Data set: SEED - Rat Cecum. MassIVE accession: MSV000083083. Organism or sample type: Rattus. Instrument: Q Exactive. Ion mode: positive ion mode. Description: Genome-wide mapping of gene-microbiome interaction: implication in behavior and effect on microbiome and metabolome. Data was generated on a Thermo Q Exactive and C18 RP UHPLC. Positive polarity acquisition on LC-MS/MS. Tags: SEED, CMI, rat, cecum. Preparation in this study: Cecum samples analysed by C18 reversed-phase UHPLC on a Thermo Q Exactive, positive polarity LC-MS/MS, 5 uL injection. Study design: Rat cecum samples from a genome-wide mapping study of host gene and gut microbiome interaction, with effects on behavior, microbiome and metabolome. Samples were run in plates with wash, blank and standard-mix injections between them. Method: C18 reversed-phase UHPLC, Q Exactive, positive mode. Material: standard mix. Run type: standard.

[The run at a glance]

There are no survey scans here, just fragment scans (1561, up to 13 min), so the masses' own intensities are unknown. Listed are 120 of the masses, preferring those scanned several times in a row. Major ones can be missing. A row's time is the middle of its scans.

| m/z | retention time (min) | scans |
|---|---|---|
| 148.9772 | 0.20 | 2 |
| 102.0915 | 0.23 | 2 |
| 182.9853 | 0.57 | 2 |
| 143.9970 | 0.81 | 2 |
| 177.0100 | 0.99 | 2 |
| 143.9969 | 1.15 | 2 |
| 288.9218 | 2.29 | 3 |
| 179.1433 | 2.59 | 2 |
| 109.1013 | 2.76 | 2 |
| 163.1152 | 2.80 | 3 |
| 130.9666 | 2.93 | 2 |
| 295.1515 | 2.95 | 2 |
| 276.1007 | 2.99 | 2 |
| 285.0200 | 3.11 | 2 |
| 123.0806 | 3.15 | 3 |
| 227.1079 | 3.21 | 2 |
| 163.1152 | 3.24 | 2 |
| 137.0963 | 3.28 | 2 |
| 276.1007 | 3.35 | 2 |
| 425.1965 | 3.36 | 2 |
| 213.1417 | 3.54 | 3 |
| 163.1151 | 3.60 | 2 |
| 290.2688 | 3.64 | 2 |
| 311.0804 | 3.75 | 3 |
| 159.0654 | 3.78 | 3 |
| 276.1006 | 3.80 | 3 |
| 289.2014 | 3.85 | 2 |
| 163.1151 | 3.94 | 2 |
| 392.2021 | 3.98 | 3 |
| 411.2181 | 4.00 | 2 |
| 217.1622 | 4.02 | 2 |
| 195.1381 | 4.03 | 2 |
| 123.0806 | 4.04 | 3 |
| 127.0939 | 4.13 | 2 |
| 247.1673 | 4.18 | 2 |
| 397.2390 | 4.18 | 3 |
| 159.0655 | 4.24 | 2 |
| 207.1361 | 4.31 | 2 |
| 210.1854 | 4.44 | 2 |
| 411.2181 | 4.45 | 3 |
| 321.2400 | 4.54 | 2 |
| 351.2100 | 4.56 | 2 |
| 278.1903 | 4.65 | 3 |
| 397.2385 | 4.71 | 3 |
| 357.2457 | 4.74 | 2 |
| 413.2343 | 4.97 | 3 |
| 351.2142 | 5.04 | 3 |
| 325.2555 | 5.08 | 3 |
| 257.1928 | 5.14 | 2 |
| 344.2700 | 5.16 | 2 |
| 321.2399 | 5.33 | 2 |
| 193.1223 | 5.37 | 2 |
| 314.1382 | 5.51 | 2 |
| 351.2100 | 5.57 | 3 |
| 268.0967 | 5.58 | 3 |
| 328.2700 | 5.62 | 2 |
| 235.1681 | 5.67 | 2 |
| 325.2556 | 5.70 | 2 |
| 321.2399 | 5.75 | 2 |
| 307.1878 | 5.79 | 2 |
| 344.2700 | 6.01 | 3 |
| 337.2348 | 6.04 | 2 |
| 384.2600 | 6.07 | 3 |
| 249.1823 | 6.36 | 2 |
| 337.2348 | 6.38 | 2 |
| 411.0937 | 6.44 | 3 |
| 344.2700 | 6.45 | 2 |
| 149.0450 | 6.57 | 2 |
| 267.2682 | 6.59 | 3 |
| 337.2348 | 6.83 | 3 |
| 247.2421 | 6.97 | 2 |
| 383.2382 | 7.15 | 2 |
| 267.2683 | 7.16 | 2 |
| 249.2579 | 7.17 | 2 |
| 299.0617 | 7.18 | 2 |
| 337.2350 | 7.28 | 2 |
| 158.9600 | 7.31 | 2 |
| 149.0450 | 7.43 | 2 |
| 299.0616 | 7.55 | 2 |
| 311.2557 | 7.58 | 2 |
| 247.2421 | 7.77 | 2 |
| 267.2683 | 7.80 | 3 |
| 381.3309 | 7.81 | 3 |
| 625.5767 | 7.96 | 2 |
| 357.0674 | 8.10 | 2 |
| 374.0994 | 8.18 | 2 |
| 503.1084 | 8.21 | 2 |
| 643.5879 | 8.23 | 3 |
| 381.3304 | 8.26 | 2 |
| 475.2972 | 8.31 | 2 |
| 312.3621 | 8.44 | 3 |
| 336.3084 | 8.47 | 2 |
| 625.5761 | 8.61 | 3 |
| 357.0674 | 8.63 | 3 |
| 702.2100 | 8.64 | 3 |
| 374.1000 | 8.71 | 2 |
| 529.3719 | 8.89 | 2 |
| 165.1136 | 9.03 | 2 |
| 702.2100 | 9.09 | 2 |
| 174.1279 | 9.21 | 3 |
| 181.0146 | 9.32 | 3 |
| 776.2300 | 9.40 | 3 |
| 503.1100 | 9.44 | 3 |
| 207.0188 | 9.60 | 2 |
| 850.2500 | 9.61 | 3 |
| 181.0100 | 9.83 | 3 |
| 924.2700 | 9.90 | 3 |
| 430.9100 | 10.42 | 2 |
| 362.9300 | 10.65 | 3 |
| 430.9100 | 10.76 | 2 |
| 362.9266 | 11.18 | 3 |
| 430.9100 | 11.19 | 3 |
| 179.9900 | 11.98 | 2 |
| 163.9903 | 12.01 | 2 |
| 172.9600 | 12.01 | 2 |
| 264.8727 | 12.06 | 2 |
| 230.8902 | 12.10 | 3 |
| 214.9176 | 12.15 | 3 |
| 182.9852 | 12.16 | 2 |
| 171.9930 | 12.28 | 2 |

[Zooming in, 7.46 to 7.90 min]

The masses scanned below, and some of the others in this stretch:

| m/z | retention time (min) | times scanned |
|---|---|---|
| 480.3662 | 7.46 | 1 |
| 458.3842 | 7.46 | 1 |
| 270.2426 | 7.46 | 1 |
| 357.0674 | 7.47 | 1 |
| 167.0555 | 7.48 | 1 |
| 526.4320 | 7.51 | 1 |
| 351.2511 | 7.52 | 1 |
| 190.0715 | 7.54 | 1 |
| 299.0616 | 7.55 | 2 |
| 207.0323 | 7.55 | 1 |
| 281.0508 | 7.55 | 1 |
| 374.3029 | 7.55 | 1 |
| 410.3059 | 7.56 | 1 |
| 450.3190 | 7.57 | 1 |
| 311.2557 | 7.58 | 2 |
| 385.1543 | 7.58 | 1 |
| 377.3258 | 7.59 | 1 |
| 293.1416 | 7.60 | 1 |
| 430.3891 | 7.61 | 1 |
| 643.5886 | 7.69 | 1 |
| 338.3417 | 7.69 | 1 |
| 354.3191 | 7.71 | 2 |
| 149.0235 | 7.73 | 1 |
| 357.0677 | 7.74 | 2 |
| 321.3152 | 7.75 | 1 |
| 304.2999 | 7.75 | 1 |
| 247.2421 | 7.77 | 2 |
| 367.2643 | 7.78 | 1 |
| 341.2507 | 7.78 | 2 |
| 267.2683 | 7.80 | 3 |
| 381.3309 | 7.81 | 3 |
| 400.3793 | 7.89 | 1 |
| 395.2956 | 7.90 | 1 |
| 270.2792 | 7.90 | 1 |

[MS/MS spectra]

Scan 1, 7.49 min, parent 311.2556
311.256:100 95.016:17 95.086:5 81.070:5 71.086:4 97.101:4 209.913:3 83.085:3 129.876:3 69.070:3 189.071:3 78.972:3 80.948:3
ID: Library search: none. No formula scored well. Fragments with one fitting formula: 97.101 C7H13+, 95.086 C7H11+, 83.085 C6H11+, 81.070 C6H9+, 71.086 C5H11+, 69.070 C5H9+.

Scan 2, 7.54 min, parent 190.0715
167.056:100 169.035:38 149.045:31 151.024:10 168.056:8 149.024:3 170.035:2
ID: Likely siloxane background ion. Estimated probability 0.95.

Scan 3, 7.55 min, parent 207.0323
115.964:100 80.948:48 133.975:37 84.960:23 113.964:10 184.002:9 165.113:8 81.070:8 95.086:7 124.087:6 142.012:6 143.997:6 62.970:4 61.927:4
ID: Likely inorganic or metal-containing ion. Estimated probability 0.65.

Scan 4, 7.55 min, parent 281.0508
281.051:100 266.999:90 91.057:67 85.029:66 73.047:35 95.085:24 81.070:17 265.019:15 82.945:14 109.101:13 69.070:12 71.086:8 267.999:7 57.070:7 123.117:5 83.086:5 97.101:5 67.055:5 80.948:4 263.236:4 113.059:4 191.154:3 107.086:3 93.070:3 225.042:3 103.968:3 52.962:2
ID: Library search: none. No formula scored well. Fragments with one fitting formula: 85.029 C4H5O2+, 71.086 C5H11+, 69.070 C5H9+, 67.055 C5H7+, 57.070 C4H9+.

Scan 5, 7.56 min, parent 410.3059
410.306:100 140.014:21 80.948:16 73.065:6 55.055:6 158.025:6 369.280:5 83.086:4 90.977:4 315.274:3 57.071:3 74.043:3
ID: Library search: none. No formula scored well. Fragments with one fitting formula: 83.086 C6H11+, 73.065 C4H9O+, 57.071 C4H9+, 55.055 C4H7+.

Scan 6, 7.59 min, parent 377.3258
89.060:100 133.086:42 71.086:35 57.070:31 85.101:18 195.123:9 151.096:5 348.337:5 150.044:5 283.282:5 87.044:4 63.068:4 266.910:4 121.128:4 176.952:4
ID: Tentatively 2-[2-[2-(2-tridecoxyethoxy)ethoxy]ethoxy]ethanol, CCCCCCCCCCCCCOCCOCCOCCOCCO or a related isomer (C21H44O5, [M+H]+). Estimated probability 0.57.
Fragment ions:
- m/z 57.070 C4H9+
- m/z 71.086 C5H11+
- m/z 85.101 C6H13+
- m/z 87.044 C4H7O2+
- m/z 151.096 C6H15O4+
- m/z 195.123 C8H19O5+

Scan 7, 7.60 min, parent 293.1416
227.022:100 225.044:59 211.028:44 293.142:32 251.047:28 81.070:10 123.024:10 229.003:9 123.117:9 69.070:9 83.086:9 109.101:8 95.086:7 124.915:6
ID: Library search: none. No formula scored well. Fragments with one fitting formula: 123.117 C9H15+, 109.101 C8H13+, 95.086 C7H11+, 83.086 C6H11+, 81.070 C6H9+, 69.070 C5H9+.

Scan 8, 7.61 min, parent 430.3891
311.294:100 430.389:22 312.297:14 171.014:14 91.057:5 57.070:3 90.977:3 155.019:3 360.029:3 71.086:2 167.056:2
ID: Tentatively bis(2-hydroxyethyl)-methyl-(2-octadecanoyloxyethyl)azanium, CCCCCCCCCCCCCCCCCC(=O)OCC[N+](C)(CCO)CCO or a related isomer (C25H52NO4, [M]+). Estimated probability 0.59.
Fragment ions:
- m/z 311.294 C20H39O2+
- m/z 430.389 C25H52NO4+ (precursor)

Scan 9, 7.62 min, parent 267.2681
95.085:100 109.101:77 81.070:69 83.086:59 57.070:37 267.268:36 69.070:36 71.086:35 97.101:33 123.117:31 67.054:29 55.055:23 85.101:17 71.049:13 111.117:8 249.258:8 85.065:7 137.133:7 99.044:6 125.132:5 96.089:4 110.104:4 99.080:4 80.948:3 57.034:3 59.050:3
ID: The ion is C18H35O+. Estimated probability 1.00. Likely class: Fatty Acyls.
Fragment ions:
- m/z 55.055 C4H7+
- m/z 57.070 C4H9+
- m/z 67.054 C5H7+
- m/z 69.070 C5H9+
- m/z 71.049 C4H7O+
- m/z 71.086 C5H11+
- m/z 81.070 C6H9+
- m/z 83.086 C6H11+
- m/z 85.065 C5H9O+
- m/z 85.101 C6H13+
- m/z 95.085 C7H11+
- m/z 97.101 C7H13+
- m/z 109.101 C8H13+
- m/z 111.117 C8H15+
- m/z 123.117 C9H15+
- m/z 125.132 C9H17+
- m/z 137.133 C10H17+
- m/z 249.258 C18H33+ (loss of H2O)
- m/z 267.268 C18H35O+ (precursor)

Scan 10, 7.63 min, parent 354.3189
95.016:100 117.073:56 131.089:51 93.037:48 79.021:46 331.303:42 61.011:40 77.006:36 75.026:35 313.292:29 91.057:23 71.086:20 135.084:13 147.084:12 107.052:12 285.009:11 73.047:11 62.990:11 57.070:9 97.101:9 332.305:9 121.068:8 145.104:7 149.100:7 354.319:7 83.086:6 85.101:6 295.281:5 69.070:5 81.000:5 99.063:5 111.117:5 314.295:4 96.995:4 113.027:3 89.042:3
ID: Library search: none. No formula scored well. Fragments with one fitting formula: 97.101 C7H13+, 85.101 C6H13+, 83.086 C6H11+, 71.086 C5H11+, 69.070 C5H9+, 57.070 C4H9+.

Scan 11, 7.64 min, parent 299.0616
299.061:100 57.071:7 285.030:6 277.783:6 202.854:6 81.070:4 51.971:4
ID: Ion formula probably C12H16N2O3PS+.

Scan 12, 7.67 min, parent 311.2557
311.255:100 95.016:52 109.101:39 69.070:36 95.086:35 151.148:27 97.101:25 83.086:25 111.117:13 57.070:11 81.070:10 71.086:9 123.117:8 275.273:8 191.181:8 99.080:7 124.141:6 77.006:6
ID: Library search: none. No formula scored well. Fragments with one fitting formula: 111.117 C8H15+, 109.101 C8H13+, 99.080 C6H11O+, 97.101 C7H13+, 95.086 C7H11+, 83.086 C6H11+, 81.070 C6H9+, 71.086 C5H11+, 69.070 C5H9+, 57.070 C4H9+.

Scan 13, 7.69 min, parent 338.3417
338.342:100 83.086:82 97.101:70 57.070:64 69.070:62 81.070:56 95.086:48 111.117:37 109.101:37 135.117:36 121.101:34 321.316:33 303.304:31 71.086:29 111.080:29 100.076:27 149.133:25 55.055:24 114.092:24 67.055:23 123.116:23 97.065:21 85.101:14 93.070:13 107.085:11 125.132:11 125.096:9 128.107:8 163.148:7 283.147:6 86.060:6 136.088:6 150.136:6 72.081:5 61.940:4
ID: Lipid FA 22:1 amide (C22H43NO, [M+H]+), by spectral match. (fatty acid amide).
Fragment ions:
- m/z 55.055 C4H7+
- m/z 57.070 C4H9+
- m/z 67.055 C5H7+
- m/z 69.070 C5H9+
- m/z 71.086 C5H11+
- m/z 81.070 C6H9+
- m/z 83.086 C6H11+
- m/z 85.101 C6H13+
- m/z 86.060 C4H8NO+
- m/z 93.070 C7H9+
- m/z 95.086 C7H11+
- m/z 97.065 C6H9O+
- m/z 97.101 C7H13+
- m/z 100.076 C5H10NO+
- m/z 107.085 C8H11+
- m/z 109.101 C8H13+
- m/z 111.080 C7H11O+
- m/z 111.117 C8H15+
- m/z 114.092 C6H12NO+
- m/z 121.101 C9H13+
- m/z 123.116 C9H15+
- m/z 125.096 C8H13O+
- m/z 125.132 C9H17+
- m/z 128.107 C7H14NO+
- m/z 135.117 C10H15+
- m/z 149.133 C11H17+
- m/z 163.148 C12H19+
- m/z 303.304 C22H39+ (loss of H2O + NH3)
- m/z 321.316 C22H41O+ (loss of NH3)
- m/z 338.342 C22H44NO+ (precursor)

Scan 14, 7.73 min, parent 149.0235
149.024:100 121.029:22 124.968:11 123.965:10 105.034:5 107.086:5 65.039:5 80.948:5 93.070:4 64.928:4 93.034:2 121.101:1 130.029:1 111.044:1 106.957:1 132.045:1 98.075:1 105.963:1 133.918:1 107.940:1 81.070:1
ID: The ion is C8H5O3+.

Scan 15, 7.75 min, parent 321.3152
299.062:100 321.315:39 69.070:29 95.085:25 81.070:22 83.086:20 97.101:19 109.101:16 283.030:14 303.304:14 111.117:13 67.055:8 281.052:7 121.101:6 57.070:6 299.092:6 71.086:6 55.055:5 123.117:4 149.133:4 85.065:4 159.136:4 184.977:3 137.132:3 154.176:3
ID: Elutes with scan 13, and the two masses fit one molecule, C22H43NO, as [M+H]+ there and [M+H-NH3]+ here. Without that clue: Likely siloxane background ion. Estimated probability 0.95.

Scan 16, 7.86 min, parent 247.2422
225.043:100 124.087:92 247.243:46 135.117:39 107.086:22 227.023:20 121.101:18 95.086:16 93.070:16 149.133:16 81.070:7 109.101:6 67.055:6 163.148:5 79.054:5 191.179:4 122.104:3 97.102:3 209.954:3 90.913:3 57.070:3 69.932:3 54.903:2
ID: The ion is C18H31+. Much of the strong signal is not assigned to this ion.

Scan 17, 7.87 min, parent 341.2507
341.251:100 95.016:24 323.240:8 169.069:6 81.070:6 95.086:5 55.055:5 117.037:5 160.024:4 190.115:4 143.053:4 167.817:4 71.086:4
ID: Ion formula probably C20H37O2S+. Estimated probability 0.65.
Fragment ions:
- m/z 55.055 C4H7+
- m/z 71.086 C5H11+
- m/z 81.070 C6H9+
- m/z 95.016 C2H7O2S+
- m/z 95.086 C7H11+
- m/z 117.037 C5H9OS+
- m/z 143.053 C7H11OS+
- m/z 169.069 C9H13OS+
- m/z 323.240 C20H35OS+ (loss of H2O)
- m/z 341.251 C20H37O2S+ (precursor)
Ranked candidates for C20H36O2S [M+H]+:
- CCCCCCC(CCCCC)c1ccc(S(C)(C)(=O)O)cc1 19%
- methyl 4-[(1E,3Z)-pentadeca-1,3-dienyl]sulfanylbutanoate, CCCCCCCCCCCC=CC=CSCCCC(=O)OC 4%
- none of these 77%

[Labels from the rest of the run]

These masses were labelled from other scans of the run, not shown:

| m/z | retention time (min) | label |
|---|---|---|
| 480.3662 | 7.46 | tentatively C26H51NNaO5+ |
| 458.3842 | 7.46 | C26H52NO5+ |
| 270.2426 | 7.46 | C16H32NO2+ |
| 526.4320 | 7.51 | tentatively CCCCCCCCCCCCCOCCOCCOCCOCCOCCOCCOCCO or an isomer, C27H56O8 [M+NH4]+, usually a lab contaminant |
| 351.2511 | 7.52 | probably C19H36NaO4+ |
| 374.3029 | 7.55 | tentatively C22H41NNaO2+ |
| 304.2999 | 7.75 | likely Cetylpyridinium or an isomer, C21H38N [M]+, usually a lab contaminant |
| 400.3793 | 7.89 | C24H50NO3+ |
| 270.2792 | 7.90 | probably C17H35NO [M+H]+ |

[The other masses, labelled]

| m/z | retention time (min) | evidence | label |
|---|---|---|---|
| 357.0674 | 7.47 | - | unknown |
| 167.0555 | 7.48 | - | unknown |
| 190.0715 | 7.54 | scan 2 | probably a siloxane background ion |
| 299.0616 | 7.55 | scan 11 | tentatively C12H16N2O3PS+ |
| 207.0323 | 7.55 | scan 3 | probably an inorganic or metal-containing ion |
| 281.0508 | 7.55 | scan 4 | unknown |
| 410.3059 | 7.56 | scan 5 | unknown |
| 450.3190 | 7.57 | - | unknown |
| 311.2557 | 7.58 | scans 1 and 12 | unknown |
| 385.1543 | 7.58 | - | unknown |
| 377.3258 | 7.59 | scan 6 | tentatively 2-[2-[2-(2-tridecoxyethoxy)ethoxy]ethoxy]ethanol or an isomer, C21H44O5 [M+H]+, usually a lab contaminant |
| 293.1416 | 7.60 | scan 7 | unknown |
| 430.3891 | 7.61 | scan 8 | tentatively bis(2-hydroxyethyl)-methyl-(2-octadecanoyloxyethyl)azanium or an isomer, C25H52NO4 [M]+, usually a lab contaminant |
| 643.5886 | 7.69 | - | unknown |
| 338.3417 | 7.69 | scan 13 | putatively FA 22:1 amide, C22H43NO [M+H]+, usually a lab contaminant |
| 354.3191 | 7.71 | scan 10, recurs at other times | unknown (perhaps background, or a peak's tail) |
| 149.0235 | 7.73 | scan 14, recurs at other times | probably C8H5O3+ (perhaps background, or a peak's tail) |
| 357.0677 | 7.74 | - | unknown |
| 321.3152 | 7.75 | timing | probably [M+H-NH3]+ of the molecule that gives 338.3417 (putatively FA 22:1 amide), usually a lab contaminant |
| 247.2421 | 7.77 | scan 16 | probably C18H31+ (the spectrum may be mixed) |
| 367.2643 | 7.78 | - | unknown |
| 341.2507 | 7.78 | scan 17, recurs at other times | tentatively C20H37O2S+ (perhaps background, or a peak's tail) |
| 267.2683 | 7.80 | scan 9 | C18H35O+ |
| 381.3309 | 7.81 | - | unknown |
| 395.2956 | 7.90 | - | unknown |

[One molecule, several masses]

- At 7.69 min, 2 masses probably come from one molecule, putatively FA 22:1 amide (C22H43NO), usually a lab contaminant: 338.3417 [M+H]+ and 321.3152 [M+H-NH3]+.